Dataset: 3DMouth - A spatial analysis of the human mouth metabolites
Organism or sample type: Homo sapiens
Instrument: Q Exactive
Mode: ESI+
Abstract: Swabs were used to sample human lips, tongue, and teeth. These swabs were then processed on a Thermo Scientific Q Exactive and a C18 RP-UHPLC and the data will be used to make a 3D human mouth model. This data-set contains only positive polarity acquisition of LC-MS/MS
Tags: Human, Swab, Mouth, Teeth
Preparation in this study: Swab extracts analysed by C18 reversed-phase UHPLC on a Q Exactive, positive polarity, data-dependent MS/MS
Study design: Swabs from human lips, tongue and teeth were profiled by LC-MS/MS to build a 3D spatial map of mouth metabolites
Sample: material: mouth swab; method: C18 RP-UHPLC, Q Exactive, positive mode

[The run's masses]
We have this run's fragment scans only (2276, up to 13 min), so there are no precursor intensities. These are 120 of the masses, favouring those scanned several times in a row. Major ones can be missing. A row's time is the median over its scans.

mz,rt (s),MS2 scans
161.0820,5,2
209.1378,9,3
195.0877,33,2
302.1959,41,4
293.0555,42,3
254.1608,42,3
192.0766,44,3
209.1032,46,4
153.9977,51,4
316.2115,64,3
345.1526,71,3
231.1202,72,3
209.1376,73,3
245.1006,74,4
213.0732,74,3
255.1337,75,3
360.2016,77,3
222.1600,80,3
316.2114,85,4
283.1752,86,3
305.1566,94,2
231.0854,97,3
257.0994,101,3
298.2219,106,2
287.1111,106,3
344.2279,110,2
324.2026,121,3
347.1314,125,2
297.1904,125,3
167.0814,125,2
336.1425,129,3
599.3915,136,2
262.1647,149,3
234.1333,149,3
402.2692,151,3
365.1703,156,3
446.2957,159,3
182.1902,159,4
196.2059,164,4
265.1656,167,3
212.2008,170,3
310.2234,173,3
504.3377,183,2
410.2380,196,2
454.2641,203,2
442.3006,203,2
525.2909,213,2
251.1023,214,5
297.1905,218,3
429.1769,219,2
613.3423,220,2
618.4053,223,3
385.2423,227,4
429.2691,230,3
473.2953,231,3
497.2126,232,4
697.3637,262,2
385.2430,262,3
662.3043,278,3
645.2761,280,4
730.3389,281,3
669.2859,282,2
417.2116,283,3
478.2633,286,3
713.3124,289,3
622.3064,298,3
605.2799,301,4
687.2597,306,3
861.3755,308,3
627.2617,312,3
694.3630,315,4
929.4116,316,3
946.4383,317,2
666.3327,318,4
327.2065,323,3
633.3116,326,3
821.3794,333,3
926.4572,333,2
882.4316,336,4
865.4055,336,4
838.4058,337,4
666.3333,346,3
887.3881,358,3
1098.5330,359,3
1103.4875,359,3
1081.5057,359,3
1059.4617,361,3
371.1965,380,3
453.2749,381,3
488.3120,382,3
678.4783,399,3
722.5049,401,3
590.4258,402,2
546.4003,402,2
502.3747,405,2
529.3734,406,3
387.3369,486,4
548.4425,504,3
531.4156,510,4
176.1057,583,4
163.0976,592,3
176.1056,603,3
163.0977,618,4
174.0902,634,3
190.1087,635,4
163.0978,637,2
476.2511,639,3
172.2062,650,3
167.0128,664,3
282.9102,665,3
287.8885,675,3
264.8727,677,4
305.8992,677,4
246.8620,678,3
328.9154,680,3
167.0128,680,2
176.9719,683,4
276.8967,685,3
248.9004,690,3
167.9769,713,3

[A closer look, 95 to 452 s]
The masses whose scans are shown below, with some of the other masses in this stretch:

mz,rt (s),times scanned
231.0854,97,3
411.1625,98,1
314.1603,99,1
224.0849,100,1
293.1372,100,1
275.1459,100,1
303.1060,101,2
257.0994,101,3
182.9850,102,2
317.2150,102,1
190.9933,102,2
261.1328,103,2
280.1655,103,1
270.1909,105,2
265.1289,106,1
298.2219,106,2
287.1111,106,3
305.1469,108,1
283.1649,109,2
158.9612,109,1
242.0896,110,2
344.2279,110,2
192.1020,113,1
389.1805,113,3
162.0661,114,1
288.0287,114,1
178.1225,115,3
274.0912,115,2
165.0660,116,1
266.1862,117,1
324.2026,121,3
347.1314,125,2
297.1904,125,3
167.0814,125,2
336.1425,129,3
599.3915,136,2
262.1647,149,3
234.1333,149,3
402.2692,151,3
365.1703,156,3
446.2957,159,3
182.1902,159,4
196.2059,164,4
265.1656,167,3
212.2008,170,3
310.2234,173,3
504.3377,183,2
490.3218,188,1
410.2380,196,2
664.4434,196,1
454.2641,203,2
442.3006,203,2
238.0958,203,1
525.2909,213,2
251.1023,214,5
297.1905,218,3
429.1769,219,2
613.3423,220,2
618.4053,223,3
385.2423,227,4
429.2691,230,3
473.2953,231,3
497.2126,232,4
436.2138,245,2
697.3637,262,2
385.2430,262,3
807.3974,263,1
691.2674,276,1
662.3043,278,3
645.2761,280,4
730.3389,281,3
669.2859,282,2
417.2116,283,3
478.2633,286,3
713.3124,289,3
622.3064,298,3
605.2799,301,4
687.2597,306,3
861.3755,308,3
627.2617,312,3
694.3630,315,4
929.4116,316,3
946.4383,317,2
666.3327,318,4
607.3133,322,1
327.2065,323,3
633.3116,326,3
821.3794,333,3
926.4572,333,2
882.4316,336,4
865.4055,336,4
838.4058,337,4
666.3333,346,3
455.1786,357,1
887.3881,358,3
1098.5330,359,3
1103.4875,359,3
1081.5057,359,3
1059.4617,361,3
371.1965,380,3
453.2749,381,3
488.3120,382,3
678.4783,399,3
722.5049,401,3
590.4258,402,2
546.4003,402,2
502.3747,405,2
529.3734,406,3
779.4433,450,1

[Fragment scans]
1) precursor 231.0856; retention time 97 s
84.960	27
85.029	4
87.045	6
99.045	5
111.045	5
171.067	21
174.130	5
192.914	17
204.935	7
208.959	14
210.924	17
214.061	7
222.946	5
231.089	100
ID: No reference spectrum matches. No confident formula. Neutral losses: NH3 to 214.061, C5H8O4 to 99.045, C6H10O4 to 85.029. Small ions: 87.045 C4H7O2+, 85.029 C4H5O2+.

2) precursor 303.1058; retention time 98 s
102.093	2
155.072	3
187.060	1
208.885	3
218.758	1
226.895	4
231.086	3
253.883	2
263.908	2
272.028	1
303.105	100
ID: Best ion formula, uncertain: C11H20NaO8+. This scan alone may not settle the call.

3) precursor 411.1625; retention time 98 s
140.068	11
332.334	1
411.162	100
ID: Composition C18H28NaO9+; not identified further. Another ion of the same compound would help confirm this.

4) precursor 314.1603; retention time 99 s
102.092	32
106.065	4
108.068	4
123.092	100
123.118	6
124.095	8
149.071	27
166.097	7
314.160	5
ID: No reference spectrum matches. No confident formula. Small ions: 123.118 C9H15+.

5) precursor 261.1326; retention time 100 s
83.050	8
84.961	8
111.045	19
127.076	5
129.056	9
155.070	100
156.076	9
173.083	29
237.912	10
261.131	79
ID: Probably not a sample metabolite as such: magnesium adduct ion, MgC12H19N3O2+. (p = 0.65)

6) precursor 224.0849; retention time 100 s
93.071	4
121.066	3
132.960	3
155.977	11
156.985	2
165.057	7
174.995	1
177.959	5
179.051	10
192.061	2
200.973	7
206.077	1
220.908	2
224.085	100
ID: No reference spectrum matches. No confident formula. Neutral losses: CH4O to 192.061. Small ions: 93.071 C7H9+.

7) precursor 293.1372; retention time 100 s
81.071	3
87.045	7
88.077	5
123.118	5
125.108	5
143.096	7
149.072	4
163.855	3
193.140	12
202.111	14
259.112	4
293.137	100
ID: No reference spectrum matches. No confident formula. Small ions: 125.108 C7H13N2+, 123.118 C9H15+, 88.077 C4H10NO+, 87.045 C4H7O2+, 81.071 C6H9+.

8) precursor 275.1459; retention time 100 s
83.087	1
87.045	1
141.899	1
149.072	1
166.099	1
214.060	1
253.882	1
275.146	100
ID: Composition C11H24NaO6+; not identified further. Another ion of the same compound would help confirm this.

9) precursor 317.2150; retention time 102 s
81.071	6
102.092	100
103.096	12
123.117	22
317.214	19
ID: Ion C16H30NO5+, likely [M+H]+ of C16H29NO5; structure open. The selected precursor is its M+1 isotope peak. (p = 0.85)

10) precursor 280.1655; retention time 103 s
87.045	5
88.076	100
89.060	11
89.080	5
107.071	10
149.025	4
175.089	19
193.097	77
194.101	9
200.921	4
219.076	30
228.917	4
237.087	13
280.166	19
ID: Best ion formula, uncertain: C14H22N3O3+. (p = 0.52).
Peak assignments:
  m/z 87.045 C4H7O2+
  m/z 88.076 C4H10NO+
  m/z 107.071 C4H11O3+
  m/z 149.025 C8H5O3+
  m/z 175.089 C10H11N2O+
  m/z 193.097 C10H13N2O2+ loss of C4H9NO
  m/z 280.166 C14H22N3O3+ precursor

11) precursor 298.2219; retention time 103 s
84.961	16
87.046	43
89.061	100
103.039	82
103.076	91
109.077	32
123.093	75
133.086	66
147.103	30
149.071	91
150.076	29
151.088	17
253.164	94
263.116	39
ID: Ion C13H32NO6+, likely [M+NH4]+ of C13H28O6; structure open. This scan alone may not settle the call. (p = 0.71).
Peak assignments:
  m/z 87.046 C4H7O2+
  m/z 89.061 C4H9O2+
  m/z 103.039 C4H7O3+
  m/z 103.076 C5H11O2+
  m/z 147.103 C7H15O3+
  m/z 253.164 C11H25O6+ loss of C2H7N

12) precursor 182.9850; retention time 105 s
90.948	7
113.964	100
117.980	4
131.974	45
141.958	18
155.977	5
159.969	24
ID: Reads as inorganic or metal-containing ion. (p = 0.80)

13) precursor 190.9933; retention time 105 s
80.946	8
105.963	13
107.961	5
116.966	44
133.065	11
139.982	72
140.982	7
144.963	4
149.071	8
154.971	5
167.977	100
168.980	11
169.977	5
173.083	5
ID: Reads as inorganic or metal-containing ion. (p = 0.80)

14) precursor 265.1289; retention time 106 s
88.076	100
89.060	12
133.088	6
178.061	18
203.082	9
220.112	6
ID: Ion C12H17N4O3+, likely [M+H]+ of C12H16N4O3; structure open. (p = 0.87).
Peak assignments:
  m/z 88.076 C4H10NO+
  m/z 178.061 C8H8N3O2+ loss of C4H9NO
  m/z 203.082 C11H11N2O2+ loss of CH6N2O
Chance of each structure for C12H16N4O3 [M+H]+:
  NC(=O)Nc1cccc(NC(=O)N2CCOCC2)c1 (in silico) 0.10
  NC(=O)Nc1ccc(NC(=O)N2CCOCC2)cc1 (in silico) 0.03
  something else 0.87

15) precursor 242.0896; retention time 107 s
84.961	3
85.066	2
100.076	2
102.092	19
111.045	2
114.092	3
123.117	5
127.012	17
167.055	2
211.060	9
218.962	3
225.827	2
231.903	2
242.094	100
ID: Composition C11H13N3NaO2+; not identified further. Another ion of the same compound would help confirm this.

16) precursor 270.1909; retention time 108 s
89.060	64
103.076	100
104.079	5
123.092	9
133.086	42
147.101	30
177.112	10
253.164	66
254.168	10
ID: 2,5,8,11,14-Pentaoxahexadecan-16-ol, COCCOCCOCCOCCOCCO; C11H24O6, [M+NH4]+. No standard was run. (p = 0.95). Likely class: Organooxygen compounds.
Peak assignments:
  m/z 89.060 C4H9O2+
  m/z 103.076 C5H11O2+ (piece *CCOCCOC)
  m/z 147.101 C7H15O3+ (piece *CCOCCOCCOC)
  m/z 177.112 C8H17O4+
  m/z 253.164 C11H25O6+ loss of NH3
Chance of each structure for C11H24O6 [M+NH4]+:
  2,5,8,11,14-Pentaoxahexadecan-16-ol, COCCOCCOCCOCCOCCO 0.95
  something else 0.05

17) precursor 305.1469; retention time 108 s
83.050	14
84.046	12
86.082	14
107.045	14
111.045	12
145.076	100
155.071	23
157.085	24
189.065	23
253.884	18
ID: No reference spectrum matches. Tentative formulas, best first: C16H21N2O4+ 0.09. Small ions: 84.046 C4H6NO+.

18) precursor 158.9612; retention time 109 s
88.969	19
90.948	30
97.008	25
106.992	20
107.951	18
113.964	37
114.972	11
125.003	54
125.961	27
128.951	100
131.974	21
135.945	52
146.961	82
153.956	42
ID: Reads as inorganic or metal-containing ion. (p = 0.80)

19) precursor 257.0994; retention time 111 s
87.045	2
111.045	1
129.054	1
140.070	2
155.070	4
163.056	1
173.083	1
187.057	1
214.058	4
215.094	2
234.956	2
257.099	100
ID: Best ion formula, uncertain: C10H18NaO6+. (p = 0.55).
Peak assignments:
  m/z 87.045 C4H7O2+
  m/z 111.045 C6H7O2+
  m/z 173.083 C8H13O4+ loss of C2H5NaO2
  m/z 187.057 C6H12NaO5+ loss of C4H6O
  m/z 215.094 C10H15O5+
  m/z 257.099 C10H18NaO6+ precursor
Chance of each structure for C10H18O6 [M+Na]+:
  6-[2-(2-hydroxyethoxy)ethoxy]-6-oxohexanoic acid, O=C(O)CCCCC(=O)OCCOCCO 0.13
  OCCOC=COC=COCCOCCO 0.04
  something else 0.83

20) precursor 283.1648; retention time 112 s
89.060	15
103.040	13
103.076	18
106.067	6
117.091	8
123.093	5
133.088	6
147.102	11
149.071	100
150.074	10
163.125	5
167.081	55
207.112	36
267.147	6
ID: Best ion formula, uncertain: C14H23N2O4+. (p = 0.53).
Peak assignments:
  m/z 103.040 C4H7O3+
  m/z 103.076 C5H11O2+
  m/z 106.067 C7H8N+
  m/z 117.091 C6H13O2+
  m/z 123.093 C7H11N2+
  m/z 147.102 C7H15O3+
  m/z 149.071 C8H9N2O+
  m/z 163.125 C10H15N2+
  m/z 167.081 C8H11N2O2+
  m/z 207.112 C11H15N2O2+ loss of C3H8O2

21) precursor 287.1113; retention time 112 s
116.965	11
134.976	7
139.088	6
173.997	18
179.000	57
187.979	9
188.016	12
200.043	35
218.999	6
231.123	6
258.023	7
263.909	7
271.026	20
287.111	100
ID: Elutes with scan 14, and together they fit one molecule, C12H16N4O3, as [M+H]+ there and [M+Na]+ here. That would make the ion C12H16N4NaO3+.

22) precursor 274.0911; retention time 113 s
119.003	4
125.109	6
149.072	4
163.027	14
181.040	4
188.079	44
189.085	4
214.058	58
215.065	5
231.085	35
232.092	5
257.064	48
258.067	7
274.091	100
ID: Best ion formula, uncertain: C10H13N5NaO3+. (p = 0.59).
Peak assignments:
  m/z 125.109 C7H13N2+
  m/z 149.072 C8H9N2O+
  m/z 214.058 C9H9N3NaO2+ loss of CH4N2O
  m/z 231.085 C9H12N4NaO2+ loss of HNCO
  m/z 257.064 C10H10N4NaO3+ loss of NH3
  m/z 274.091 C10H13N5NaO3+ precursor

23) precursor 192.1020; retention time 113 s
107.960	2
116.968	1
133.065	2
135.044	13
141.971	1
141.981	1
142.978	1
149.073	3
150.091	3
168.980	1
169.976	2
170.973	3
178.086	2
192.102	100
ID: Best ion formula, uncertain: C11H14NO2+. This scan alone may not settle the call. (p = 0.89).
Peak assignments:
  m/z 133.065 C9H9O+ loss of C2H5NO
  m/z 135.044 C8H7O2+ loss of C3H7N
  m/z 150.091 C9H12NO+ loss of C2H2O
  m/z 178.086 C10H12NO2+ loss of CH2
  m/z 192.102 C11H14NO2+ precursor

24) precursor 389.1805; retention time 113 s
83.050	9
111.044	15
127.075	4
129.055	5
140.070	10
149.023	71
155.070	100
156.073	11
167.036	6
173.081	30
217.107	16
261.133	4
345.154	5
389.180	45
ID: [M+H]+ of C18H28O9; best candidate, uncertain: 1,4,7,14,17-pentaoxacyclotricosane-8,13,18,23-tetrone, O=C1CCCCC(=O)OCCOC(=O)CCCCC(=O)OCCOCCO1. (p = 0.65).
Peak assignments:
  m/z 83.050 C5H7O+
  m/z 111.044 C6H7O2+
  m/z 127.075 C7H11O2+
  m/z 129.055 C6H9O3+
  m/z 149.023 C8H5O3+
  m/z 167.036 C8H7O4+
  m/z 173.081 C8H13O4+
  m/z 217.107 C10H17O5+
  m/z 261.133 C12H21O6+
  m/z 345.154 C16H25O8+ loss of C2H4O
  m/z 389.180 C18H29O9+ precursor
Chance of each structure for C18H28O9 [M+H]+:
  1,4,7,14,17-pentaoxacyclotricosane-8,13,18,23-tetrone, O=C1CCCCC(=O)OCCOC(=O)CCCCC(=O)OCCOCCO1 0.65
  something else 0.35

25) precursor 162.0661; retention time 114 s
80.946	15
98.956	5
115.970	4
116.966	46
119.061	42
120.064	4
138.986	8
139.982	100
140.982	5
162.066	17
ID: Ion C8H8N3O+, likely [M+H]+ of C8H7N3O; structure open. Some main peaks are unassigned, so the spectrum may be mixed.

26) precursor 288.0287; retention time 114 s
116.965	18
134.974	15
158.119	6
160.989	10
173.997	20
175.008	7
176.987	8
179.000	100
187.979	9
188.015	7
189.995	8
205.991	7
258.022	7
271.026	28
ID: Probably not a sample metabolite as such: iron adduct ion, FeC10H16O6+. (p = 0.79)

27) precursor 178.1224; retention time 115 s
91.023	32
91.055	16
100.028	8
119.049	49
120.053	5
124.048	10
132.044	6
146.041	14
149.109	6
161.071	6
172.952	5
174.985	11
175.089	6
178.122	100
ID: Composition C11H16NO+; not identified further. This scan alone may not settle the call.

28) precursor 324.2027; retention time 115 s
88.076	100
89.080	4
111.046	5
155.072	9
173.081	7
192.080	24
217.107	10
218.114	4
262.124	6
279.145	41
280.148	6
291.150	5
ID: Best ion formula, uncertain: C14H30NO7+. Another ion of the same compound would help confirm this. (p = 0.56).
Peak assignments:
  m/z 88.076 C4H10NO+
  m/z 111.046 C6H7O2+
  m/z 173.081 C8H13O4+
  m/z 279.145 C12H23O7+ loss of C2H7N

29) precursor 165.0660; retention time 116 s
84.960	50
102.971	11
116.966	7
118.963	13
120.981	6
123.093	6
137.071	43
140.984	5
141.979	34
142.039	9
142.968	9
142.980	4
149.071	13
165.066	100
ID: Best ion formula, uncertain: C8H9N2O2+.

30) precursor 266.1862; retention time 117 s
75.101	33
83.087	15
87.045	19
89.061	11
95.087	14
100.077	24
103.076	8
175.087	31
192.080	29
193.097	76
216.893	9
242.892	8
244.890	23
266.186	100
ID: Composition C14H24N3O2+; not identified further. This scan alone may not settle the call. (p = 0.97).
Peak assignments:
  m/z 83.087 C6H11+
  m/z 87.045 C4H7O2+
  m/z 95.087 C7H11+
  m/z 100.077 C5H10NO+
  m/z 103.076 C5H11O2+
  m/z 193.097 C10H13N2O2+ loss of C4H11N
  m/z 266.186 C14H24N3O2+ precursor

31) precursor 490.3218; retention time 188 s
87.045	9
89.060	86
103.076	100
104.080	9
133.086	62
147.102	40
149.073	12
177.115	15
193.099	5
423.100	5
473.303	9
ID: Likely COCCOCCOCCOCCOCCOCCOCCOCCOCCOCCO (C21H44O11, [M+NH4]+). (p = 0.75).
Peak assignments:
  m/z 87.045 C4H7O2+
  m/z 89.060 C4H9O2+
  m/z 103.076 C5H11O2+ (piece *CCOCCOC)
  m/z 147.102 C7H15O3+ (piece *CCOCCOCCOC)
Chance of each structure for C21H44O11 [M+NH4]+:
  COCCOCCOCCOCCOCCOCCOCCOCCOCCOCCO 0.75
  something else 0.25

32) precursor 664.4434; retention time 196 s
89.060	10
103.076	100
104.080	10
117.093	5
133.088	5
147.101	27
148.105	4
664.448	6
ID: Ion C30H66NO14+, likely [M+NH4]+ of C30H62O14; structure open. This scan alone may not settle the call. (p = 0.88).
Peak assignments:
  m/z 89.060 C4H9O2+
  m/z 103.076 C5H11O2+
  m/z 117.093 C6H13O2+
  m/z 147.101 C7H15O3+
  m/z 664.448 C30H66NO14+ precursor

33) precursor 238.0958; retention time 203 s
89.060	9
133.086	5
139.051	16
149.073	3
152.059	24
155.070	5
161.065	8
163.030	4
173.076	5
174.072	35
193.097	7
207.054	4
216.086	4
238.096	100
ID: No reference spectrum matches. No confident formula. Neutral losses: CH5N to 207.054. Small ions: 89.060 C4H9O2+. Often a marker: 89.060 (polyethylene glycol unit); isomers are possible.

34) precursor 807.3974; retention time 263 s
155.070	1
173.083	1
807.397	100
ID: Best ion formula, uncertain: C36H64NaO18+. Another ion of the same compound would help confirm this. (p = 0.80).
Peak assignments:
  m/z 173.083 C8H13O4+
  m/z 807.397 C36H64NaO18+ precursor

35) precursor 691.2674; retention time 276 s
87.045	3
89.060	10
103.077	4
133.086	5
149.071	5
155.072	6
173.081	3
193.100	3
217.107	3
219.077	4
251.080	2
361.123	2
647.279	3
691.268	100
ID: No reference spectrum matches. No confident formula. Neutral losses: CO2 to 647.279. Small ions: 89.060 C4H9O2+, 87.045 C4H7O2+. Often a marker: 89.060 (polyethylene glycol unit); isomers are possible.

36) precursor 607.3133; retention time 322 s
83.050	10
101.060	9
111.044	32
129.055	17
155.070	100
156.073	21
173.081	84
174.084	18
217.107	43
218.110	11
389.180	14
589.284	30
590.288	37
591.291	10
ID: Composition C28H48NO13+; not identified further. The selected precursor is its M+1 isotope peak. (p = 0.96)

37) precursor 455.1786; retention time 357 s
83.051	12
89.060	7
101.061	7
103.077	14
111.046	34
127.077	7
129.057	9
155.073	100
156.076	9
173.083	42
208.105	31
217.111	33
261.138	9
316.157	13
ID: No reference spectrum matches. No confident formula. Small ions: 89.060 C4H9O2+.

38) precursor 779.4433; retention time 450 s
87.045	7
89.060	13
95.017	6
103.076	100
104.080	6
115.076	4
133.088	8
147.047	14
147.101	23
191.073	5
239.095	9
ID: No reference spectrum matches. No confident formula. Small ions: 89.060 C4H9O2+, 87.045 C4H7O2+.

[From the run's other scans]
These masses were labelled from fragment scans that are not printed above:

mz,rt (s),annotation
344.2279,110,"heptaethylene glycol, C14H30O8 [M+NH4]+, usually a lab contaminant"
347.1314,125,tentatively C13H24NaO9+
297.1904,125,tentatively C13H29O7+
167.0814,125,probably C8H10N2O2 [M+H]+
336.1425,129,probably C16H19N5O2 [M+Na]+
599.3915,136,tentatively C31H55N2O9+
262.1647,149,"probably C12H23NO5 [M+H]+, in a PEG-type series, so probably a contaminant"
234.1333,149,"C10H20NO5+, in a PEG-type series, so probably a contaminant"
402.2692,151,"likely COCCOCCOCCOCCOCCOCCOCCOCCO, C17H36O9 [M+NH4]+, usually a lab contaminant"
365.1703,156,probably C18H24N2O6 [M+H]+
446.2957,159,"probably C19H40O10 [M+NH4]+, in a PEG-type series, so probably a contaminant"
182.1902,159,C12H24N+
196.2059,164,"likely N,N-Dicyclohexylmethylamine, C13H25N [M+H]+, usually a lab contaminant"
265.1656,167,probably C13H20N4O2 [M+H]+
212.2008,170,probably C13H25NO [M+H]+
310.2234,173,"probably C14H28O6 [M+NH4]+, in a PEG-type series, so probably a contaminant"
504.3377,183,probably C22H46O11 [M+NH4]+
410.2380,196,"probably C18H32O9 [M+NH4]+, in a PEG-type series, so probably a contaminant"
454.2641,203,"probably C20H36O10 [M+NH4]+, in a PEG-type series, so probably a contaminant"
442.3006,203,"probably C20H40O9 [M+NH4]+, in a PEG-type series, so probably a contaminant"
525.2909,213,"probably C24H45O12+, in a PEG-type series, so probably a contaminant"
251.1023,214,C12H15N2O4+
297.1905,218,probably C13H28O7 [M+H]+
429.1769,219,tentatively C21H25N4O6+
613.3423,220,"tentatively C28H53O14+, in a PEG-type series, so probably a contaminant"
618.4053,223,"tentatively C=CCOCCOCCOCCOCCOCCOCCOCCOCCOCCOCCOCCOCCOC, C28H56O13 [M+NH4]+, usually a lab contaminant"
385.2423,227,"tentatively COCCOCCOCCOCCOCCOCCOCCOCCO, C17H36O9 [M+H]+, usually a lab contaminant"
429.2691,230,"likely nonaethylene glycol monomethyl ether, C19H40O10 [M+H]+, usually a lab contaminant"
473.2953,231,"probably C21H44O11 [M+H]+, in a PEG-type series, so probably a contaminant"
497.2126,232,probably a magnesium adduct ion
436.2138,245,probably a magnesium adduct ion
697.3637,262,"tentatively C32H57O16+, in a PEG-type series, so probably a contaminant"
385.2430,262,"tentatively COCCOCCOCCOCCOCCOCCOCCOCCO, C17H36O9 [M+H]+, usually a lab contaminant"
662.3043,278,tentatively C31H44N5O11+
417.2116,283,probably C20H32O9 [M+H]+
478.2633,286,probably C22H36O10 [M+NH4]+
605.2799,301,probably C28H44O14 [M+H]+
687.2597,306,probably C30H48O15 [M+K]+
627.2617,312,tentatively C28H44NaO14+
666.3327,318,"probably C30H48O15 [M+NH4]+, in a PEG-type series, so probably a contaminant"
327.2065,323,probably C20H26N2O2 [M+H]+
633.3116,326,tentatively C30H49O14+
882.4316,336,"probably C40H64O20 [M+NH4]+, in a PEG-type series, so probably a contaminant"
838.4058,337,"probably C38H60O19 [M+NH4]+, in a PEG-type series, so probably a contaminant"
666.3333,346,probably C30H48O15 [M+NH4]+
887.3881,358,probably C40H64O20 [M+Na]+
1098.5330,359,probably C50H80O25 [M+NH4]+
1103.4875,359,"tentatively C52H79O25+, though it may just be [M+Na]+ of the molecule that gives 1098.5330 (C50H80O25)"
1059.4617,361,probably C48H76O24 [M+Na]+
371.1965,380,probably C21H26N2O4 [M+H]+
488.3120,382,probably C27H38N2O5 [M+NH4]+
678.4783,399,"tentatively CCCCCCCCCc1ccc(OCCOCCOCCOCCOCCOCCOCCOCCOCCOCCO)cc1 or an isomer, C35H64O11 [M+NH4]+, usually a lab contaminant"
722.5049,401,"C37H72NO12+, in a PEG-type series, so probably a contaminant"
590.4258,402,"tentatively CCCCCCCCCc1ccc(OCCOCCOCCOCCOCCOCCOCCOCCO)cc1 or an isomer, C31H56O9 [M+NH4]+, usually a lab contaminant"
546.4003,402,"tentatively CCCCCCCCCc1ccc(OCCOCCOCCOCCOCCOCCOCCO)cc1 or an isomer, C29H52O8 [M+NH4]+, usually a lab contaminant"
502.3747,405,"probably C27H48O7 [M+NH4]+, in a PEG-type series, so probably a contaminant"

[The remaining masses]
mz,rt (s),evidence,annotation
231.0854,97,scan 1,unlabelled
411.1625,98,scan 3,probably C18H28NaO9+
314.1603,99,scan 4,unlabelled
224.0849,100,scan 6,unlabelled
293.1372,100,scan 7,unlabelled
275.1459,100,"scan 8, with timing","probably [M+Na]+ of the molecule that gives 270.1909 (2,5,8,11,14-Pentaoxahexadecan-16-ol), usually a lab contaminant"
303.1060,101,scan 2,tentatively C11H20NaO8+
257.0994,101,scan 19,tentatively C10H18NaO6+
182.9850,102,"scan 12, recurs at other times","probably an inorganic or metal-containing ion (perhaps background, or a peak's tail)"
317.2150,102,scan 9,perhaps an isotope peak of C16H30NO5+
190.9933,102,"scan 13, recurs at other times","probably an inorganic or metal-containing ion (perhaps background, or a peak's tail)"
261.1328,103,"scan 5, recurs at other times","probably a magnesium adduct ion (perhaps background, or a peak's tail)"
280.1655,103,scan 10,tentatively C14H22N3O3+
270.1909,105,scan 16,"2,5,8,11,14-Pentaoxahexadecan-16-ol, C11H24O6 [M+NH4]+, usually a lab contaminant"
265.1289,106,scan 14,probably C12H16N4O3 [M+H]+
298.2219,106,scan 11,"probably C13H28O6 [M+NH4]+, in a PEG-type series, so probably a contaminant"
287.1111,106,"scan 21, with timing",probably [M+Na]+ of the molecule that gives 265.1289 (C12H16N4O3)
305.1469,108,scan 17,unlabelled
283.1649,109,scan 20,tentatively C14H23N2O4+
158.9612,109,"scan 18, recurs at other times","probably an inorganic or metal-containing ion (perhaps background, or a peak's tail)"
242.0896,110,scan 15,probably C11H13N3NaO2+
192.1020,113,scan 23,tentatively C11H14NO2+
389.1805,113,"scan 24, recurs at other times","tentatively 1,4,7,14,17-pentaoxacyclotricosane-8,13,18,23-tetrone, C18H28O9 [M+H]+, usually a lab contaminant (perhaps background, or a peak's tail)"
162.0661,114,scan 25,probably C8H7N3O [M+H]+ (the spectrum may be mixed)
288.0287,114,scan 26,probably an iron adduct ion
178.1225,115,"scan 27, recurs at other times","probably C11H16NO+ (perhaps background, or a peak's tail)"
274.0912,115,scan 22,tentatively C10H13N5NaO3+
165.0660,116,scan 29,tentatively C8H9N2O2+
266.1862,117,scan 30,probably C14H24N3O2+
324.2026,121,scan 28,tentatively C14H30NO7+
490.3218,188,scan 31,"likely COCCOCCOCCOCCOCCOCCOCCOCCOCCOCCO, C21H44O11 [M+NH4]+, usually a lab contaminant"
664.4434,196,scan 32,probably C30H62O14 [M+NH4]+
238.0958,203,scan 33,unlabelled
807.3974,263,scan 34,tentatively C36H64NaO18+
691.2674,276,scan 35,unlabelled
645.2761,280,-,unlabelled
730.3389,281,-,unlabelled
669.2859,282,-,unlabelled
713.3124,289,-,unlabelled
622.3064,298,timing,probably [M+NH4]+ of the molecule that gives 605.2799 (C28H44O14)
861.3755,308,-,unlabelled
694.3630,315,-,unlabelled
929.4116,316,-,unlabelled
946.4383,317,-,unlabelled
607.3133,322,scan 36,perhaps an isotope peak of C28H48NO13+
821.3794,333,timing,"probably [M+H]+ of the molecule that gives 838.4058 (C38H60O19), in a PEG-type series, so probably a contaminant"
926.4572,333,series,"likely a PEG-type polymer or detergent, one of a series with steps of C2H4O"
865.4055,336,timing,"probably [M+H]+ of the molecule that gives 882.4316 (C40H64O20), in a PEG-type series, so probably a contaminant"
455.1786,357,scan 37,unlabelled
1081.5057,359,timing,probably [M+H]+ of the molecule that gives 1098.5330 (C50H80O25)
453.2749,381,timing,probably [M+H-H2O]+ of the molecule that gives 488.3120 (C27H38N2O5)
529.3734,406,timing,"probably [M+H]+ of the molecule that gives 546.4003 (tentatively CCCCCCCCCc1ccc(OCCOCCOCCOCCOCCOCCOCCO)cc1 or an isomer), usually a lab contaminant"
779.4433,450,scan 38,unlabelled

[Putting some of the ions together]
- At 105 s, 2 masses probably come from one molecule, 2,5,8,11,14-Pentaoxahexadecan-16-ol (C11H24O6), usually a lab contaminant: 270.1909 [M+NH4]+ and 275.1459 [M+Na]+.
- At 106 s, 2 masses probably come from one molecule, C12H16N4O3: 265.1289 [M+H]+ and 287.1111 [M+Na]+.
- At 301 s, 2 masses probably come from one molecule, C28H44O14: 605.2799 [M+H]+ and 622.3064 [M+NH4]+.
- At 336 s, 2 masses probably come from one molecule, C40H64O20, in a PEG-type series, so probably a contaminant: 882.4316 [M+NH4]+ and 865.4055 [M+H]+.
- At 337 s, 2 masses probably come from one molecule, C38H60O19, in a PEG-type series, so probably a contaminant: 838.4058 [M+NH4]+ and 821.3794 [M+H]+.
- At 359 s, 2 masses probably come from one molecule, C50H80O25: 1098.5330 [M+NH4]+ and 1081.5057 [M+H]+.
- At 382 s, 2 masses probably come from one molecule, C27H38N2O5: 488.3120 [M+NH4]+ and 453.2749 [M+H-H2O]+.
- At 402 s, 2 masses probably come from one molecule, tentatively CCCCCCCCCc1ccc(OCCOCCOCCOCCOCCOCCOCCO)cc1 or an isomer (C29H52O8), usually a lab contaminant: 546.4003 [M+NH4]+ and 529.3734 [M+H]+.